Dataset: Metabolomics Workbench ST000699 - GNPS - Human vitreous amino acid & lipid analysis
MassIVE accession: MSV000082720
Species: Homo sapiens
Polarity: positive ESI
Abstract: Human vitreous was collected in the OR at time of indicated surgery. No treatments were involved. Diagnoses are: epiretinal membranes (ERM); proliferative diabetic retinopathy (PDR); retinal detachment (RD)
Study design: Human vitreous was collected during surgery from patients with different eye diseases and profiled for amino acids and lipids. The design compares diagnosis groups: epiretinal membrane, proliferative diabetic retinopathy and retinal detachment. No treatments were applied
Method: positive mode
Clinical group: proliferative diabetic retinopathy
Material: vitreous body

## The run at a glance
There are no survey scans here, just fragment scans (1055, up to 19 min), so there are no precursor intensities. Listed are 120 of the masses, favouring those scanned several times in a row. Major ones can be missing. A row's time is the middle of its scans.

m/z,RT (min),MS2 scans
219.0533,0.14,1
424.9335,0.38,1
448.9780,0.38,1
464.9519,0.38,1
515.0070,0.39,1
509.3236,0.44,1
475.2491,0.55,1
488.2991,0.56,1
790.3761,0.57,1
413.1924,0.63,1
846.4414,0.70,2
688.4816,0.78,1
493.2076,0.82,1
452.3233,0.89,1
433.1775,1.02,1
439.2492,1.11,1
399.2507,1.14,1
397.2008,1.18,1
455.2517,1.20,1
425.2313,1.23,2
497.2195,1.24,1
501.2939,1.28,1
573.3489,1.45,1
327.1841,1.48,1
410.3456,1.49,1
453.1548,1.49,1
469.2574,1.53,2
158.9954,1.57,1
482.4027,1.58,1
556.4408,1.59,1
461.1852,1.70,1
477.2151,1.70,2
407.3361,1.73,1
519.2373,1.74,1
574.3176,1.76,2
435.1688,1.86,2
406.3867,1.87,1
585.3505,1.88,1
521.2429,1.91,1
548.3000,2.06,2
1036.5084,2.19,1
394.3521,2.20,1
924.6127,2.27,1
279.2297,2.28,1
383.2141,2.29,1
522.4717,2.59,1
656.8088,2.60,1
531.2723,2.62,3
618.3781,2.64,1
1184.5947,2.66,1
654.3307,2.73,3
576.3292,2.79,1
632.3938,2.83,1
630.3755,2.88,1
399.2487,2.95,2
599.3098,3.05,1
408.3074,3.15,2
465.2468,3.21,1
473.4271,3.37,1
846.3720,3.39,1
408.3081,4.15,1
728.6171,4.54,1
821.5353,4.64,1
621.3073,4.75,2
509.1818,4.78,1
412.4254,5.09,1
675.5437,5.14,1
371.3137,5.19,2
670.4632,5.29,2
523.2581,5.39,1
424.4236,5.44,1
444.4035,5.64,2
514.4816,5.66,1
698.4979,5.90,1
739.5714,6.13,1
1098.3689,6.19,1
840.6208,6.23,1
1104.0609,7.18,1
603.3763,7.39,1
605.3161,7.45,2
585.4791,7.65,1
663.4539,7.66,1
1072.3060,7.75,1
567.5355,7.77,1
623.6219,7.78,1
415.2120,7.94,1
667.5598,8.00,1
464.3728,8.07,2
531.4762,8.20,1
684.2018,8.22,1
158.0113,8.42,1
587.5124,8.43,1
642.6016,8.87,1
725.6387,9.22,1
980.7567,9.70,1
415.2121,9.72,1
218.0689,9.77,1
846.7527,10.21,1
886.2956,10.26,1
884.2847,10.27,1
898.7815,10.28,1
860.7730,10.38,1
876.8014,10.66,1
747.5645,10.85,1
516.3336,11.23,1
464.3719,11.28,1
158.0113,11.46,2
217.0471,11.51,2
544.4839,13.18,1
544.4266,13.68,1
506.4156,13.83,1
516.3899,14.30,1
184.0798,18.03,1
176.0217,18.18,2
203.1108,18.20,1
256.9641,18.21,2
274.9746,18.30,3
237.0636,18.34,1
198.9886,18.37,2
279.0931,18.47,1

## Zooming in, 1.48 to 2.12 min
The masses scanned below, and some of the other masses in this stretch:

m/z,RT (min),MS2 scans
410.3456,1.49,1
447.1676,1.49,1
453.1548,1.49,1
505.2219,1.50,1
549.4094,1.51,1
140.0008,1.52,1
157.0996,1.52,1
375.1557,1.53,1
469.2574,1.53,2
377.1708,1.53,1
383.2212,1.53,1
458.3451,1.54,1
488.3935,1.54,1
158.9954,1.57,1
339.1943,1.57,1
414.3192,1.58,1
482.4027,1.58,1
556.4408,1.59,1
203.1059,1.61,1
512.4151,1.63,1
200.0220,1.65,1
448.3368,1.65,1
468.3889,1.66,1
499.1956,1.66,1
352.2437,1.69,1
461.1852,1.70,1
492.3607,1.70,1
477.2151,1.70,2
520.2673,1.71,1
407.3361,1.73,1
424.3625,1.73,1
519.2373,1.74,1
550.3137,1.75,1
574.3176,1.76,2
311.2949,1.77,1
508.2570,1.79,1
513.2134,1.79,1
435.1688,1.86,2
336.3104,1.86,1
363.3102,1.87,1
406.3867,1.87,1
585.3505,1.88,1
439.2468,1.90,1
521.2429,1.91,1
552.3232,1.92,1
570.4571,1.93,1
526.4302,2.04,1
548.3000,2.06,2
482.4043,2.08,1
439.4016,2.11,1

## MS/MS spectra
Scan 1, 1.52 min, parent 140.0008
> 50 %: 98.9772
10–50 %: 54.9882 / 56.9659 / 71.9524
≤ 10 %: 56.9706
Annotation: Reads as inorganic or metal-containing ion. (p = 0.80)

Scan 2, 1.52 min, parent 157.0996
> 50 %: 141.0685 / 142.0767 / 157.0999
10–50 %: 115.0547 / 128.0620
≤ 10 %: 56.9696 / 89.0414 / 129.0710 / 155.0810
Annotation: Composition C12H13+; not identified further. (p = 1.00).
Peaks: 157.0999 precursor; 142.0767 C11H10+•; 128.0620 C10H8+•; 115.0547 C9H7+ (C3H6 lost)

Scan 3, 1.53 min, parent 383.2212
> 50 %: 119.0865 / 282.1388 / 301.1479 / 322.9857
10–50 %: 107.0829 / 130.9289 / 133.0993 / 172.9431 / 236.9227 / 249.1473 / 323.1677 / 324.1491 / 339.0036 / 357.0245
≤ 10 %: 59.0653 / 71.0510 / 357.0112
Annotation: Losses from the precursor: C3H9N to 324.1491. Fragments with one fitting formula: 119.0865 C9H11+.

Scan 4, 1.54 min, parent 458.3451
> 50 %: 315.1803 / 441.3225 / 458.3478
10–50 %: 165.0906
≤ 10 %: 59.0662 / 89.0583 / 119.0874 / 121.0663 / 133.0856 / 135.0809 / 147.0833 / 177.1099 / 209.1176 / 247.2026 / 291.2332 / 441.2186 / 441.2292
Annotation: Ion C25H48NO6+, likely [M+NH4]+ of C25H44O6; structure open. (p = 0.99). Class: Benzene and substituted derivatives.
Structure candidates for C25H44O6 [M+NH4]+, most likely first: CCCCCCC(C)(C)c1ccc(OCCOCCOCCOCCOCCO)cc1 (0.50); CCCCCCCCCc1ccc(OCCOCCOCCOCCOCCO)cc1 (0.06); CCC(C)CCC(CC)c1ccc(OCCOCCOCCOCCOCCO)cc1 (0.04); CCCCCC(C)(CC)c1ccc(OCCOCCOCCOCCOCCO)cc1 (0.04); other (0.36)
Peaks: 458.3478 precursor; 441.3225 C25H45O6+ (NH3 lost); 315.1803 C16H27O6+; 209.1176 C12H17O3+; 165.0906 C10H13O2+

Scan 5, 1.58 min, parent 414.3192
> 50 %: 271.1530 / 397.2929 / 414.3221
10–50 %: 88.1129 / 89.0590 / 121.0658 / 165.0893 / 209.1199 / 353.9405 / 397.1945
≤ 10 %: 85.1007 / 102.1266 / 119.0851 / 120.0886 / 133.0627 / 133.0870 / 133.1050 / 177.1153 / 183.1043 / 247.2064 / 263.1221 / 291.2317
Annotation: Ion C23H44NO5+, likely [M+NH4]+ of C23H40O5; structure open. (p = 0.94).
Peaks: 414.3221 precursor; 397.2929 C23H41O5+ (NH3 lost); 271.1530 C14H23O5+; 121.0658 C8H9O+

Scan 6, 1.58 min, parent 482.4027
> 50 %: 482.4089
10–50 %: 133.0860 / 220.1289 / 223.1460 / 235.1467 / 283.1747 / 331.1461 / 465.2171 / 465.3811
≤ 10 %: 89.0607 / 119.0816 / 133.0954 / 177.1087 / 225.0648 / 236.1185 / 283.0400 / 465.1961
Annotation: Best ion formula, uncertain: C25H56NO7+.

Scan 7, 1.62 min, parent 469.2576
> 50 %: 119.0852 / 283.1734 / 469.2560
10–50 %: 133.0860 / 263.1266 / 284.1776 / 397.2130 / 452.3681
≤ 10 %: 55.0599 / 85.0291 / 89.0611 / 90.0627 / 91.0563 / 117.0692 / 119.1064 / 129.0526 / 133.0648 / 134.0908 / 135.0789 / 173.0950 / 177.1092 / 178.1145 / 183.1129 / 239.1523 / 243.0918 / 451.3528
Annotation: Best ion formula, uncertain: C28H37O6+. Another ion of the same compound would help confirm this. (p = 0.71).
Peaks: 469.2560 precursor; 284.1776 C19H24O2+•; 263.1266 C15H19O4+; 133.0648 C9H9O+; 119.1064 C6H15O2+; 119.0852 C9H11+; 117.0692 C9H9+

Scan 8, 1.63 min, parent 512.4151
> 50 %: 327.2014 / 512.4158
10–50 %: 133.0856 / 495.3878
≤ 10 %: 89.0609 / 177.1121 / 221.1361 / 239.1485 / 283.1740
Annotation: Ion C26H58NO8+, likely [M+NH4]+ of C26H54O8; structure open. (p = 0.97). Class: Organooxygen compounds.
Structure candidates for C26H54O8 [M+NH4]+, most likely first: Dodecylheptaglycol, CCCCCCCCCCCCOCCOCCOCCOCCOCCOCCOCCO (0.18); CCCCCCCCCCC(C)OCCOCCOCCOCCOCCOCCOCCO (in silico) (0.07); CCCCCCCC(CCCC)OCCOCCOCCOCCOCCOCCOCCO (0.06); other (0.69)
Peaks: 512.4158 precursor; 495.3878 C26H55O8+ (NH3 lost); 327.2014 C14H31O8+; 283.1740 C12H27O7+; 177.1121 C8H17O4+; 133.0856 C6H13O3+

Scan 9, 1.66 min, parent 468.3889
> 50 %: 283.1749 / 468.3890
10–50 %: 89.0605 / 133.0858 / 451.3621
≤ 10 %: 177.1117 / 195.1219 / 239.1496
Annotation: Ion C24H54NO7+, likely [M+NH4]+ of C24H50O7; structure open. (p = 0.98). Class: Organooxygen compounds.
Structure candidates for C24H50O7 [M+NH4]+, most likely first: Hexaethylene glycol monododecyl ether, CCCCCCCCCCCCOCCOCCOCCOCCOCCOCCO (0.45); CCCCCCCCCCC(C)OCCOCCOCCOCCOCCOCCO (in silico) (0.04); CCCCCCCC(CCCC)OCCOCCOCCOCCOCCOCCO (0.03); other (0.48)
Peaks: 468.3890 precursor; 451.3621 C24H51O7+ (NH3 lost); 283.1749 C12H27O7+

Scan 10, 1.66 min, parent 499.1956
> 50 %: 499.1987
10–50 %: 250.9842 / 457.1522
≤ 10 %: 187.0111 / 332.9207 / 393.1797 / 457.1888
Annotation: Best ion formula, uncertain: C22H38NaO7P2+. Another ion of the same compound would help confirm this. (p = 0.67).
Peaks: 499.1987 precursor; 457.1522 C19H32NaO7P2+ (C3H6 lost); 250.9842 C5H10NaO6P2+

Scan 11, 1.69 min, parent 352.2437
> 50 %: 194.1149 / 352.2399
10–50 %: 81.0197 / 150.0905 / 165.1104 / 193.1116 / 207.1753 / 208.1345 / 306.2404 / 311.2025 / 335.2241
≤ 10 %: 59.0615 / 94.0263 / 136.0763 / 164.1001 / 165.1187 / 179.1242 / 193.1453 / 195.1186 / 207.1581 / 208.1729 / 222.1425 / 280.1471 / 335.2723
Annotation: Losses from the precursor: CH2O2 to 306.2404. Fragments with one fitting formula: 136.0763 C8H10NO+, 59.0615 C2H7N2+.

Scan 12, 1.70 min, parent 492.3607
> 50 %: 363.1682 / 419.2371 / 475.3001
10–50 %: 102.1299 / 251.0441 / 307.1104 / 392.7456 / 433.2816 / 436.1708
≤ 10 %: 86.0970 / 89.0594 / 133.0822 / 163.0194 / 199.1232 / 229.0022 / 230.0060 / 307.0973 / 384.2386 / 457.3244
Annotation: Fragments with one fitting formula: 89.0594 C4H9O2+, 86.0970 C5H12N+.

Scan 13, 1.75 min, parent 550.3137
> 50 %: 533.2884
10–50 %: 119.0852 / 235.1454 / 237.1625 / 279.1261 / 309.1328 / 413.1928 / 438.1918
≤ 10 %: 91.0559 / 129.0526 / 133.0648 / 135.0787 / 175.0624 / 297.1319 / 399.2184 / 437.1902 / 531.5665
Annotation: Tentative formulas, best first: C31H45NNaO6+, score 0.15; C28H44N3O8+, score 0.12. Losses from the precursor: NH3 to 533.2884. Fragments with one fitting formula: 119.0852 C9H11+.

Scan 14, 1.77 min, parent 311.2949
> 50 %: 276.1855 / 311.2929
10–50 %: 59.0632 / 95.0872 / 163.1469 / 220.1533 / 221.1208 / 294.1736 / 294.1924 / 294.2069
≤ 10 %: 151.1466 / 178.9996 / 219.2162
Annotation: Best ion formula, uncertain: C20H39O2+. This scan alone may not settle the call.

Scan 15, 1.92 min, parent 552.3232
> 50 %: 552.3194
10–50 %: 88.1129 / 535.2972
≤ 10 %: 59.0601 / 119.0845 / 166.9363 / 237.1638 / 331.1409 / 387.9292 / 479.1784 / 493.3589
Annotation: Tentative formulas, best first: C23H46N5O10+, score 0.27; C32H46N3O3S+, score 0.27. Losses from the precursor: NH3 to 535.2972. Fragments with one fitting formula: 88.1129 C5H14N+, 59.0601 C2H7N2+.

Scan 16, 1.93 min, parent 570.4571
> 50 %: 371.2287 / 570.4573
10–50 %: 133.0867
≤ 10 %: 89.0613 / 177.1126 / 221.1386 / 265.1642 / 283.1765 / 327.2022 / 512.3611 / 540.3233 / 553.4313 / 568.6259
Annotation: Ion C29H64NO9+, likely [M+NH4]+ of C29H60O9; structure open. (p = 0.96). Class: Organooxygen compounds.
Structure candidates for C29H60O9 [M+NH4]+, most likely first: CCCCCCCCCCCC(C)OCCOCCOCCOCCOCCOCCOCCOCCO (0.23); CCCCCCCCCCCCCOCCOCCOCCOCCOCCOCCOCCOCCO (0.06); CCCCCCC(CCCCCC)OCCOCCOCCOCCOCCOCCOCCOCCO (in silico) (0.03); other (0.68)
Peaks: 570.4573 precursor; 553.4313 C29H61O9+ (NH3 lost); 371.2287 C16H35O9+; 327.2022 C14H31O8+; 221.1386 C10H21O5+; 177.1126 C8H17O4+; 133.0867 C6H13O3+

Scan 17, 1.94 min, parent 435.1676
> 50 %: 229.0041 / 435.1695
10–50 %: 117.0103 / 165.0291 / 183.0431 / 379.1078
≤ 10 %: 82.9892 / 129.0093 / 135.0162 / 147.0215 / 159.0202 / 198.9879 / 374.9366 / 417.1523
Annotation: Ion C19H33O7P2+, likely [M+H]+ of C19H32O7P2; structure open. (p = 0.94). Class: Benzene and substituted derivatives.
Structure candidates for C19H32O7P2 [M+H]+, most likely first: CC(C)(C)c1ccc(OP2OCC(CO)(COP(O)O)CO2)c(C(C)(C)C)c1 (in silico) (0.20); other (0.80)
Peaks: 435.1695 precursor; 379.1078 C15H25O7P2+ (C4H8 lost); 183.0431 C12H7O2+; 159.0202 C6H8O3P+; 147.0215 C5H8O3P+

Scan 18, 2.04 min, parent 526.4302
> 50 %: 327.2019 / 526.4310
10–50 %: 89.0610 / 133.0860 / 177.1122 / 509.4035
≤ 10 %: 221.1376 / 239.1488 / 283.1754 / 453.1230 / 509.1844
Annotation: Ion C27H60NO8+, likely [M+NH4]+ of C27H56O8; structure open. (p = 0.92). Class: Organooxygen compounds.
Peaks: 526.4310 precursor; 509.4035 C27H57O8+ (NH3 lost); 327.2019 C14H31O8+; 283.1754 C12H27O7+

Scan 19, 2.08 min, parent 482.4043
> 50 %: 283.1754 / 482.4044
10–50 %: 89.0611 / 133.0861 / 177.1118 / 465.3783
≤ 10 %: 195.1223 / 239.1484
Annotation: Ion C25H56NO7+, likely [M+NH4]+ of C25H52O7; structure open. (p = 0.94). Class: Organooxygen compounds.
Structure candidates for C25H52O7 [M+NH4]+, most likely first: CCCCCCCCCCCCCOCCOCCOCCOCCOCCOCCO (0.22); CCCCCCCCCCCC(C)OCCOCCOCCOCCOCCOCCO (in silico) (0.10); other (0.68)
Peaks: 482.4044 precursor; 465.3783 C25H53O7+ (NH3 lost); 283.1754 C12H27O7+; 239.1484 C10H23O6+

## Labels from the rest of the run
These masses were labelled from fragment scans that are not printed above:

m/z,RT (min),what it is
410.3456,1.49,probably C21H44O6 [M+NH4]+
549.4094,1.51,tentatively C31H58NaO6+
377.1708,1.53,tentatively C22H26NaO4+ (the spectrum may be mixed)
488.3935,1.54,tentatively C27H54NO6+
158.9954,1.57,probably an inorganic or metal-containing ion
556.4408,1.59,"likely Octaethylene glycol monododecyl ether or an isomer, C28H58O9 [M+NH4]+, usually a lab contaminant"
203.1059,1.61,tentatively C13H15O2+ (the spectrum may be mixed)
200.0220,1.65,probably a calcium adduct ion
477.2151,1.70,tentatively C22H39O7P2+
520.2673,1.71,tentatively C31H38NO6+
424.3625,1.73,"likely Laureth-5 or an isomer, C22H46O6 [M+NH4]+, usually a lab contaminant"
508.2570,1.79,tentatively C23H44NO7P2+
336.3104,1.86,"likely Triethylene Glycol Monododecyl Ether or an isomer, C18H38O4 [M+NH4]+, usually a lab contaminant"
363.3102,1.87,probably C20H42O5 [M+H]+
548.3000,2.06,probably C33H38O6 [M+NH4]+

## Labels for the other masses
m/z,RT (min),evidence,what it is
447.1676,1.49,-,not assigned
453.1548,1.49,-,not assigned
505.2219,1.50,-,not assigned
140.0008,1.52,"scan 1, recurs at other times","probably an inorganic or metal-containing ion (perhaps background, or a peak's tail)"
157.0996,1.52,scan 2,C12H13+
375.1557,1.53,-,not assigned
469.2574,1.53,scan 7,tentatively C28H37O6+
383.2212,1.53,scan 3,not assigned
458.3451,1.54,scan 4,"probably C25H44O6 [M+NH4]+, in a PEG-type series, so probably a contaminant"
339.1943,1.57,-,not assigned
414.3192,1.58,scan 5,"probably C23H40O5 [M+NH4]+, in a PEG-type series, so probably a contaminant"
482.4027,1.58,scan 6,"tentatively C25H56NO7+, in a PEG-type series, so probably a contaminant"
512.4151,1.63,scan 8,"probably C26H54O8 [M+NH4]+, in a PEG-type series, so probably a contaminant"
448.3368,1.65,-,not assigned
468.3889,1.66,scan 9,"probably C24H50O7 [M+NH4]+, in a PEG-type series, so probably a contaminant"
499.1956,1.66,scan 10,tentatively C22H38NaO7P2+
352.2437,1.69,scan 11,not assigned
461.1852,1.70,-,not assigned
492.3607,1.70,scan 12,not assigned
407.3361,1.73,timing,"probably [M+H]+ of the molecule that gives 424.3625 (likely Laureth-5 or an isomer), usually a lab contaminant"
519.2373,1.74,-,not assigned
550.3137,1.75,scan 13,not assigned
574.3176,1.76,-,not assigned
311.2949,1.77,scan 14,tentatively C20H39O2+
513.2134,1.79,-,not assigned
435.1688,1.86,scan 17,probably C19H32O7P2 [M+H]+
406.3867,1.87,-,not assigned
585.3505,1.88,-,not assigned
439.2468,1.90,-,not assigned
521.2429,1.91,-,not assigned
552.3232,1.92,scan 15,not assigned
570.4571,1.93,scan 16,"probably C29H60O9 [M+NH4]+, in a PEG-type series, so probably a contaminant"
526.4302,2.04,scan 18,"probably C27H56O8 [M+NH4]+, in a PEG-type series, so probably a contaminant"
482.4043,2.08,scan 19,"probably C25H52O7 [M+NH4]+, in a PEG-type series, so probably a contaminant"
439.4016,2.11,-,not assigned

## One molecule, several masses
- At 1.73 min, 2 masses probably come from one molecule, likely Laureth-5 or an isomer (C22H46O6), usually a lab contaminant: 424.3625 [M+NH4]+ and 407.3361 [M+H]+.